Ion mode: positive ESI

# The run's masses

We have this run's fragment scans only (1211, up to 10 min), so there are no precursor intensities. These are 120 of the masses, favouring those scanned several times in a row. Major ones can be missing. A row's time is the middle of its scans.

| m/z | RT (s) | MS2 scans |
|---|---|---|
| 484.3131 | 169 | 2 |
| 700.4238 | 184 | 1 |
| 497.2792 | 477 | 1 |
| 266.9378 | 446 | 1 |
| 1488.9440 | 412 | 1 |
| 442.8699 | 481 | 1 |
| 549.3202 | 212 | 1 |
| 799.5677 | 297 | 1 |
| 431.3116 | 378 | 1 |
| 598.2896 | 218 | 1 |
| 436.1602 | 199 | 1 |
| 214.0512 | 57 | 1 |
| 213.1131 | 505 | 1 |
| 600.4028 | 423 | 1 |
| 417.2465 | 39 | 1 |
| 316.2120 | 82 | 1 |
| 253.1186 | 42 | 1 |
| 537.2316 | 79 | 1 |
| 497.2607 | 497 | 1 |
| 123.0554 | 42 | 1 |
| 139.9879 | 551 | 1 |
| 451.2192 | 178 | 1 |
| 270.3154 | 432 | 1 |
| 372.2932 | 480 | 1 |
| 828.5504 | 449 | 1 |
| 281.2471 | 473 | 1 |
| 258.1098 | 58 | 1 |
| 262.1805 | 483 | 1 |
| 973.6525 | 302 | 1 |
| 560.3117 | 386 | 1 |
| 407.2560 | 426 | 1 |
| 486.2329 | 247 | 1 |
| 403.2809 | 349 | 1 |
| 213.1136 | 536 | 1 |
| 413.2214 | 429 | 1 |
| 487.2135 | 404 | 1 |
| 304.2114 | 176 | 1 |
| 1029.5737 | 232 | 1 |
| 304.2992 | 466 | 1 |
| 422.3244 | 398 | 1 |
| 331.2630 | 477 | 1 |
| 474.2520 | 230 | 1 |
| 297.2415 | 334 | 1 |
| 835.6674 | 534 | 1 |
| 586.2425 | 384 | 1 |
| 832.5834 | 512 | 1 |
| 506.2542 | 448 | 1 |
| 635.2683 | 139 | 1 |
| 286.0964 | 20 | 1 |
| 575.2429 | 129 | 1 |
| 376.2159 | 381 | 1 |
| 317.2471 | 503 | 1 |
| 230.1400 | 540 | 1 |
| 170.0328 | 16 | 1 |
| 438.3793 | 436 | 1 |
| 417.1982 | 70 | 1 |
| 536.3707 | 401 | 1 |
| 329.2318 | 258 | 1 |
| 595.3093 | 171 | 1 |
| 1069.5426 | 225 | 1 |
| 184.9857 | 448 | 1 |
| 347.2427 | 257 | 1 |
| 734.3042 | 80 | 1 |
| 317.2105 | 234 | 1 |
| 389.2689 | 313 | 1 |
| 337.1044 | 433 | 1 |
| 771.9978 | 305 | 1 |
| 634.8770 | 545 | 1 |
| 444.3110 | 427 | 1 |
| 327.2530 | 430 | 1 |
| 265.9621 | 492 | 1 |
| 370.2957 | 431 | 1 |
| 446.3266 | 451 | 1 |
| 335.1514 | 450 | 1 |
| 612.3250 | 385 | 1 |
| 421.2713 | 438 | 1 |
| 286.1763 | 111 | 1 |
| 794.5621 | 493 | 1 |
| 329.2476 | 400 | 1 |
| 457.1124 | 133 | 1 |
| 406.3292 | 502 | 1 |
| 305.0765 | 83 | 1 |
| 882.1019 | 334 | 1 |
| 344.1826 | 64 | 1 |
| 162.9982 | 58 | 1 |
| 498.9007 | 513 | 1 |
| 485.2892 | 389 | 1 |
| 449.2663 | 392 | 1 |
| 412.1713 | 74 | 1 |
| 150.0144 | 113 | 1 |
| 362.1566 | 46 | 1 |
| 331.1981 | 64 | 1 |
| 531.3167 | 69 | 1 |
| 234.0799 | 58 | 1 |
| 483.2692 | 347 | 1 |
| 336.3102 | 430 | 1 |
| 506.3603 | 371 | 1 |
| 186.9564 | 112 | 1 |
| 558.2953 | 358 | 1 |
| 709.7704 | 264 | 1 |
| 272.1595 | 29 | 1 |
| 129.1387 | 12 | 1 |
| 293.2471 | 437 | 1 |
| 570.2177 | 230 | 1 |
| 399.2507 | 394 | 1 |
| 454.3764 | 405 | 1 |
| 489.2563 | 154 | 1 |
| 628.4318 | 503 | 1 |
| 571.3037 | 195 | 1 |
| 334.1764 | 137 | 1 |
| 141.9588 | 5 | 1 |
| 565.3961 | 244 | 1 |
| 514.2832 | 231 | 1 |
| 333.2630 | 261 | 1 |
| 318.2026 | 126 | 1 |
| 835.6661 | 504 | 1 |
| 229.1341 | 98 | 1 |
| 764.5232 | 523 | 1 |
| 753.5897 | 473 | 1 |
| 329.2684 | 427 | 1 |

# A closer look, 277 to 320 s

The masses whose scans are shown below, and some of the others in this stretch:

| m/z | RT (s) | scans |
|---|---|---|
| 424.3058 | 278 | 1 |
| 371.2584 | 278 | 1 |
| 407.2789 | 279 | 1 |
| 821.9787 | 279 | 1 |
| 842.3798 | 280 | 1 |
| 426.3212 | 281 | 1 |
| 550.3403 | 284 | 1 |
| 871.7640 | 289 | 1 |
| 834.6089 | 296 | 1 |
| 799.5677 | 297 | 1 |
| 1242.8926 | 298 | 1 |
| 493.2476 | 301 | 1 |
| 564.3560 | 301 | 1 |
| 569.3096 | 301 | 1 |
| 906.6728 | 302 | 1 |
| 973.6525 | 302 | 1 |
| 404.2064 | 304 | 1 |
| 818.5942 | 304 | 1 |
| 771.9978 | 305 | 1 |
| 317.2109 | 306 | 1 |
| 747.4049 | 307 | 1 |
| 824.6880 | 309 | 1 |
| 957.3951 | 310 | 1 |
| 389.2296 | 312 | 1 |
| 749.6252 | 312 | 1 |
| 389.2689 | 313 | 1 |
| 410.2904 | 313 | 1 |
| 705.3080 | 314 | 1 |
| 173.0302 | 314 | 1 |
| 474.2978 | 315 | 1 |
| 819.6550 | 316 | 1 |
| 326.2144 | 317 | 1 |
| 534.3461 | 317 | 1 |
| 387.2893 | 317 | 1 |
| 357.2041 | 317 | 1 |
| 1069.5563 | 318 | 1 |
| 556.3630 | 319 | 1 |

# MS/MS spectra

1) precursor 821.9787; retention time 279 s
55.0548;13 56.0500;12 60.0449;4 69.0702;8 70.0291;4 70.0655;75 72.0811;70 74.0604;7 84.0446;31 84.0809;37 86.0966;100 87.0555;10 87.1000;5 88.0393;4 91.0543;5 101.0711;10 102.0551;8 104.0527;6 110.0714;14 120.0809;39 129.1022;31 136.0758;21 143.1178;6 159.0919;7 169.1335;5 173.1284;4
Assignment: Fragments with one fitting formula: 120.0809 C8H10N+, 86.0966 C5H12N+, 84.0809 C5H10N+, 72.0811 C4H10N+, 70.0655 C4H8N+. Often a marker: 120.0809 (phenylalanine immonium), 86.0966 (leucine or isoleucine immonium), 84.0809 (lysine or pipecolate immonium); isomers are possible.

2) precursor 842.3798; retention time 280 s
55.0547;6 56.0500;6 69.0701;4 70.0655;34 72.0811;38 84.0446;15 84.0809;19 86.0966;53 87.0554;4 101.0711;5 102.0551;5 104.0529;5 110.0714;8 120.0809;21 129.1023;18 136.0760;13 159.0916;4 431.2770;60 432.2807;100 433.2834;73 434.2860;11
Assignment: Fragments: 120.0809 C8H10N+, 86.0966 C5H12N+, 72.0811 C4H10N+, 70.0655 C4H8N+. Best ion formula, uncertain: C45H56N5O9S+.

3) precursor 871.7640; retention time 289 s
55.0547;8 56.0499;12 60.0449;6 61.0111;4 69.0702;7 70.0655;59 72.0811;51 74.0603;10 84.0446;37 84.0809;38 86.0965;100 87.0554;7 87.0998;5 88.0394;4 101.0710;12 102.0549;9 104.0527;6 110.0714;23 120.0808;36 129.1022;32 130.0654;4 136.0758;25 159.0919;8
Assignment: Fragments with one fitting formula: 86.0965 C5H12N+, 84.0809 C5H10N+, 84.0446 C4H6NO+, 72.0811 C4H10N+, 70.0655 C4H8N+. Often a marker: 86.0965 (leucine or isoleucine immonium), 84.0809 (lysine or pipecolate immonium), 84.0446 (glutamate or glutamine fragment); isomers are possible.

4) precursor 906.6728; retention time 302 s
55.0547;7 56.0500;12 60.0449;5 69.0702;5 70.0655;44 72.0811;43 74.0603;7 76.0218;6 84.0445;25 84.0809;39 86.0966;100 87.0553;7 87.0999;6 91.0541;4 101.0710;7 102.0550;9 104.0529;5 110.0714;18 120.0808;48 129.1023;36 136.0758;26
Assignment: Best ion formula, uncertain: C45H96NO16+. The call may need more than this one scan.

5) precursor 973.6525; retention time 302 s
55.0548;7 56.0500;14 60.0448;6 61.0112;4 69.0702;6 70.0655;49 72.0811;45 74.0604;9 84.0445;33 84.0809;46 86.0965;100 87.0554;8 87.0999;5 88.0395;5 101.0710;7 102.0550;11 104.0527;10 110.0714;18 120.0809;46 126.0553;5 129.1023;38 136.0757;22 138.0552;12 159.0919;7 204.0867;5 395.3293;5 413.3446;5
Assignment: Fragments with one fitting formula: 120.0809 C8H10N+, 86.0965 C5H12N+, 84.0809 C5H10N+, 72.0811 C4H10N+, 70.0655 C4H8N+. Often a marker: 120.0809 (phenylalanine immonium), 86.0965 (leucine or isoleucine immonium), 84.0809 (lysine or pipecolate immonium); isomers are possible.

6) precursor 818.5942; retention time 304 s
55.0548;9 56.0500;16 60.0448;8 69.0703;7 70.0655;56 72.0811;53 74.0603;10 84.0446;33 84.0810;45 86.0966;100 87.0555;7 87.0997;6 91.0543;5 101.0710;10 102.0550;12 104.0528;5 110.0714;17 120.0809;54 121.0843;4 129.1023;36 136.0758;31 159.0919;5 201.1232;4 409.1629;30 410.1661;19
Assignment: Fragments with one fitting formula: 120.0809 C8H10N+, 86.0966 C5H12N+, 84.0810 C5H10N+, 72.0811 C4H10N+, 70.0655 C4H8N+. Often a marker: 120.0809 (phenylalanine immonium), 86.0966 (leucine or isoleucine immonium), 84.0810 (lysine or pipecolate immonium); isomers are possible.

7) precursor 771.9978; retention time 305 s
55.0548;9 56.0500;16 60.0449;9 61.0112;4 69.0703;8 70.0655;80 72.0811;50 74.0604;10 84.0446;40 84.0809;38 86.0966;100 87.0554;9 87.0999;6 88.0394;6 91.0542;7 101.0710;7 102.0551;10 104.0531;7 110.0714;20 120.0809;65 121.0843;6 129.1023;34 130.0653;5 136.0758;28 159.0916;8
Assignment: Fragments with one fitting formula: 120.0809 C8H10N+, 86.0966 C5H12N+, 84.0446 C4H6NO+, 72.0811 C4H10N+, 70.0655 C4H8N+. Often a marker: 120.0809 (phenylalanine immonium), 86.0966 (leucine or isoleucine immonium), 84.0446 (glutamate or glutamine fragment); isomers are possible.

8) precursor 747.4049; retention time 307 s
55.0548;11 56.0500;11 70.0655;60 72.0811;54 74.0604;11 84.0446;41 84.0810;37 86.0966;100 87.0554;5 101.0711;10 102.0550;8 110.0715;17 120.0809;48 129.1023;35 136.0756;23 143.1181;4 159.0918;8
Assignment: Fragments with one fitting formula: 120.0809 C8H10N+, 86.0966 C5H12N+, 84.0446 C4H6NO+, 72.0811 C4H10N+, 70.0655 C4H8N+. Often a marker: 120.0809 (phenylalanine immonium), 86.0966 (leucine or isoleucine immonium), 84.0446 (glutamate or glutamine fragment); isomers are possible.

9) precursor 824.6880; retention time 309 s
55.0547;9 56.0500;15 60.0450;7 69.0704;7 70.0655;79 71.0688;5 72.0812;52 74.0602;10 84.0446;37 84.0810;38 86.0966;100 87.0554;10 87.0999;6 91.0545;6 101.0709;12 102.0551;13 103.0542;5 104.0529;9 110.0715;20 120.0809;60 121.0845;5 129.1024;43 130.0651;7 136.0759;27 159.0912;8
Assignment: Fragments with one fitting formula: 129.1024 C6H13N2O+, 120.0809 C8H10N+, 86.0966 C5H12N+, 72.0812 C4H10N+, 70.0655 C4H8N+. Often a marker: 120.0809 (phenylalanine immonium), 86.0966 (leucine or isoleucine immonium), 70.0655 (proline immonium); isomers are possible.

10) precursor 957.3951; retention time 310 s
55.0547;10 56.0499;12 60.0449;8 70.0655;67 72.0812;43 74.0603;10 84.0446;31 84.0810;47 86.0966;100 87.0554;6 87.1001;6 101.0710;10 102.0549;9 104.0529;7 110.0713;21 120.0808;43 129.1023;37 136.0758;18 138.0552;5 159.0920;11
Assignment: Fragments with one fitting formula: 120.0808 C8H10N+, 86.0966 C5H12N+, 84.0810 C5H10N+, 72.0812 C4H10N+, 70.0655 C4H8N+. Often a marker: 120.0808 (phenylalanine immonium), 86.0966 (leucine or isoleucine immonium), 84.0810 (lysine or pipecolate immonium); isomers are possible.

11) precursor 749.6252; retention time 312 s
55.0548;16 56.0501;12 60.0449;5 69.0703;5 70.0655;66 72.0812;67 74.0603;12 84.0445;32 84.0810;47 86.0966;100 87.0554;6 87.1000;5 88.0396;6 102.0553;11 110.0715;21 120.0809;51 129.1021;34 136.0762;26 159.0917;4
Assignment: Ranked ion formulas (unconfirmed): C41H85N2O9+, score 0.72. Under C41H85N2O9+: fragment formulas: 129.1021 C6H13N2O+, 120.0809 C8H10N+, 86.0966 C5H12N+, 84.0810 C5H10N+, 72.0812 C4H10N+, 70.0655 C4H8N+.

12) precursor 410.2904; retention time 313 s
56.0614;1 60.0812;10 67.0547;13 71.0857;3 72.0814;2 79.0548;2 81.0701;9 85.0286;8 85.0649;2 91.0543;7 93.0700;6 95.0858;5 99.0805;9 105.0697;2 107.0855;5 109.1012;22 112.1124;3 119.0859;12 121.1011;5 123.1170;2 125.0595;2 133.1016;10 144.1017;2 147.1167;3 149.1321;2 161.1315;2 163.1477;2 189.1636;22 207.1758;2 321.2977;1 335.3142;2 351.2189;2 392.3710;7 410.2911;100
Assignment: Fragments: 189.1636 C14H21+, 133.1016 C10H13+, 119.0859 C9H11+, 109.1012 C8H13+, 67.0547 C5H7+, 60.0812 C3H10N+. Ion C23H40NO5+, likely [M+H]+ of C23H39NO5; structure open.

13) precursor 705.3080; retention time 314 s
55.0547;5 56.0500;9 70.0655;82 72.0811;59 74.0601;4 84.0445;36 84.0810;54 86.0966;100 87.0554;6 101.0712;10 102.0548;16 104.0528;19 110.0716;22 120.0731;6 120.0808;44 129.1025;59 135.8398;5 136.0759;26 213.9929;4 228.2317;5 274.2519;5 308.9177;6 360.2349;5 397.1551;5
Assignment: Fragments with one fitting formula: 129.1025 C6H13N2O+, 86.0966 C5H12N+, 84.0810 C5H10N+, 72.0811 C4H10N+, 70.0655 C4H8N+. Often a marker: 86.0966 (leucine or isoleucine immonium), 84.0810 (lysine or pipecolate immonium), 70.0655 (proline immonium); isomers are possible.

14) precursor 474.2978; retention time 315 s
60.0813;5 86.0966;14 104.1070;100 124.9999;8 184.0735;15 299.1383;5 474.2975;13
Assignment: Peaks explained: 184.0735 C5H15NO4P+, 104.1070 C5H14NO+. Best ion formula, uncertain: C24H45NO6P+.

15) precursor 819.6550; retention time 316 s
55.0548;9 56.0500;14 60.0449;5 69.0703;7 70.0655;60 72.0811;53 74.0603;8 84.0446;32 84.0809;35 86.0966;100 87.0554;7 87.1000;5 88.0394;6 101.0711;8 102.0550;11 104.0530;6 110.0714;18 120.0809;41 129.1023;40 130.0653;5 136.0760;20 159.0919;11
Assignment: Fragments with one fitting formula: 129.1023 C6H13N2O+, 120.0809 C8H10N+, 86.0966 C5H12N+, 72.0811 C4H10N+, 70.0655 C4H8N+. Often a marker: 120.0809 (phenylalanine immonium), 86.0966 (leucine or isoleucine immonium), 70.0655 (proline immonium); isomers are possible.

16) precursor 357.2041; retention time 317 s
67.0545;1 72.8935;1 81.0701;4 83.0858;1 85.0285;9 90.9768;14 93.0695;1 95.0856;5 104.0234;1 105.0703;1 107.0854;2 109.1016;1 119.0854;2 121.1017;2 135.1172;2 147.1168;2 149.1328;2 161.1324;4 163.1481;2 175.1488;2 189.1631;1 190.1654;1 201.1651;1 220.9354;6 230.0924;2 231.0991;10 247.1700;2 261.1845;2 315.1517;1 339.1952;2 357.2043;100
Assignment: Ion C20H30NaO4+, likely [M+Na]+ of C20H30O4; structure open. A better scan would help confirm this.

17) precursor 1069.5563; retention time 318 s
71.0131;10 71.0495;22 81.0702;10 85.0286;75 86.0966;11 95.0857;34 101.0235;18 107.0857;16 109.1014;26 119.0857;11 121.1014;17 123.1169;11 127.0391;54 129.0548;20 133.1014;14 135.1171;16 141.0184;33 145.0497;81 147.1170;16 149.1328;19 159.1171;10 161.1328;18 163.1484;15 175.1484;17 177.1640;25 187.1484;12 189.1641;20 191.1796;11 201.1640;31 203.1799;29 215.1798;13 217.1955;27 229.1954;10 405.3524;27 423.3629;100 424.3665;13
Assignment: Fragments with one fitting formula: 127.0391 C6H7O3+, 109.1014 C8H13+, 95.0857 C7H11+, 85.0286 C4H5O2+, 71.0495 C4H7O+.

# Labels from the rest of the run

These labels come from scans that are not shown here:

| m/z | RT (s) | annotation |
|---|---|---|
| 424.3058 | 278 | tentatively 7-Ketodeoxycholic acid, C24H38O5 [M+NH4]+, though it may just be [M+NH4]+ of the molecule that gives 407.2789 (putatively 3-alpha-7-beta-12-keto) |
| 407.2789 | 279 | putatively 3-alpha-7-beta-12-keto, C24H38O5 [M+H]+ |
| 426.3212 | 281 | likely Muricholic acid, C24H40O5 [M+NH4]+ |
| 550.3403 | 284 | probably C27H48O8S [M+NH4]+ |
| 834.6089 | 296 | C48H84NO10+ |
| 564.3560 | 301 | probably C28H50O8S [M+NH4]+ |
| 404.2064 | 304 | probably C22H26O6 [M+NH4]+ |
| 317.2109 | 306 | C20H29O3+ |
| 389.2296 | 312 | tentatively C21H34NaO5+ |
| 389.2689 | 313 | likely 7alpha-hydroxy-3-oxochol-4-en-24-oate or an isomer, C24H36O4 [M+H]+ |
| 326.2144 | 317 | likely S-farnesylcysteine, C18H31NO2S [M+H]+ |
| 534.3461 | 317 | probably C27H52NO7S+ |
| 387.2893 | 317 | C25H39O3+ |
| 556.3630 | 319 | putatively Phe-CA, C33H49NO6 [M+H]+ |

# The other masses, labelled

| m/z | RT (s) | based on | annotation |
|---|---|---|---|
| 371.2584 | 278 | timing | probably [M+H-2H2O]+ of the molecule that gives 407.2789 (putatively 3-alpha-7-beta-12-keto) |
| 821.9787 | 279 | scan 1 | unknown |
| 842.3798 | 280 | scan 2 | tentatively C45H56N5O9S+ |
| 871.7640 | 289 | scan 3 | unknown |
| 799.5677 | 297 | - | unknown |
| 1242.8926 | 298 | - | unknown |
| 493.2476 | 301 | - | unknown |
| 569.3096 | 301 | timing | probably [M+Na]+ of the molecule that gives 564.3560 (C28H50O8S) |
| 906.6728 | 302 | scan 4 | tentatively C45H96NO16+ |
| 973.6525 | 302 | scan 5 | unknown |
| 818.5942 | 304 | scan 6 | unknown |
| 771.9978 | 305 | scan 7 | unknown |
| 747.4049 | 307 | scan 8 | unknown |
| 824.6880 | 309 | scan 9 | unknown |
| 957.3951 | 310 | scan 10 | unknown |
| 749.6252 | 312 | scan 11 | unknown |
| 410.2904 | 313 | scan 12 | probably C23H39NO5 [M+H]+ |
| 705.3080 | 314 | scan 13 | unknown |
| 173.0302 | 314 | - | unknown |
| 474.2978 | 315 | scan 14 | tentatively C24H45NO6P+ |
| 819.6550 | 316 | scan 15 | unknown |
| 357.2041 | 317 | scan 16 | probably C20H30O4 [M+Na]+ |
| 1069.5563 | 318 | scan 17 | unknown |

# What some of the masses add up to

- At 279 s, 2 masses probably come from one molecule, putatively 3-alpha-7-beta-12-keto (C24H38O5): 407.2789 [M+H]+ and 371.2584 [M+H-2H2O]+.
- At 301 s, 2 masses probably come from one molecule, C28H50O8S: 564.3560 [M+NH4]+ and 569.3096 [M+Na]+.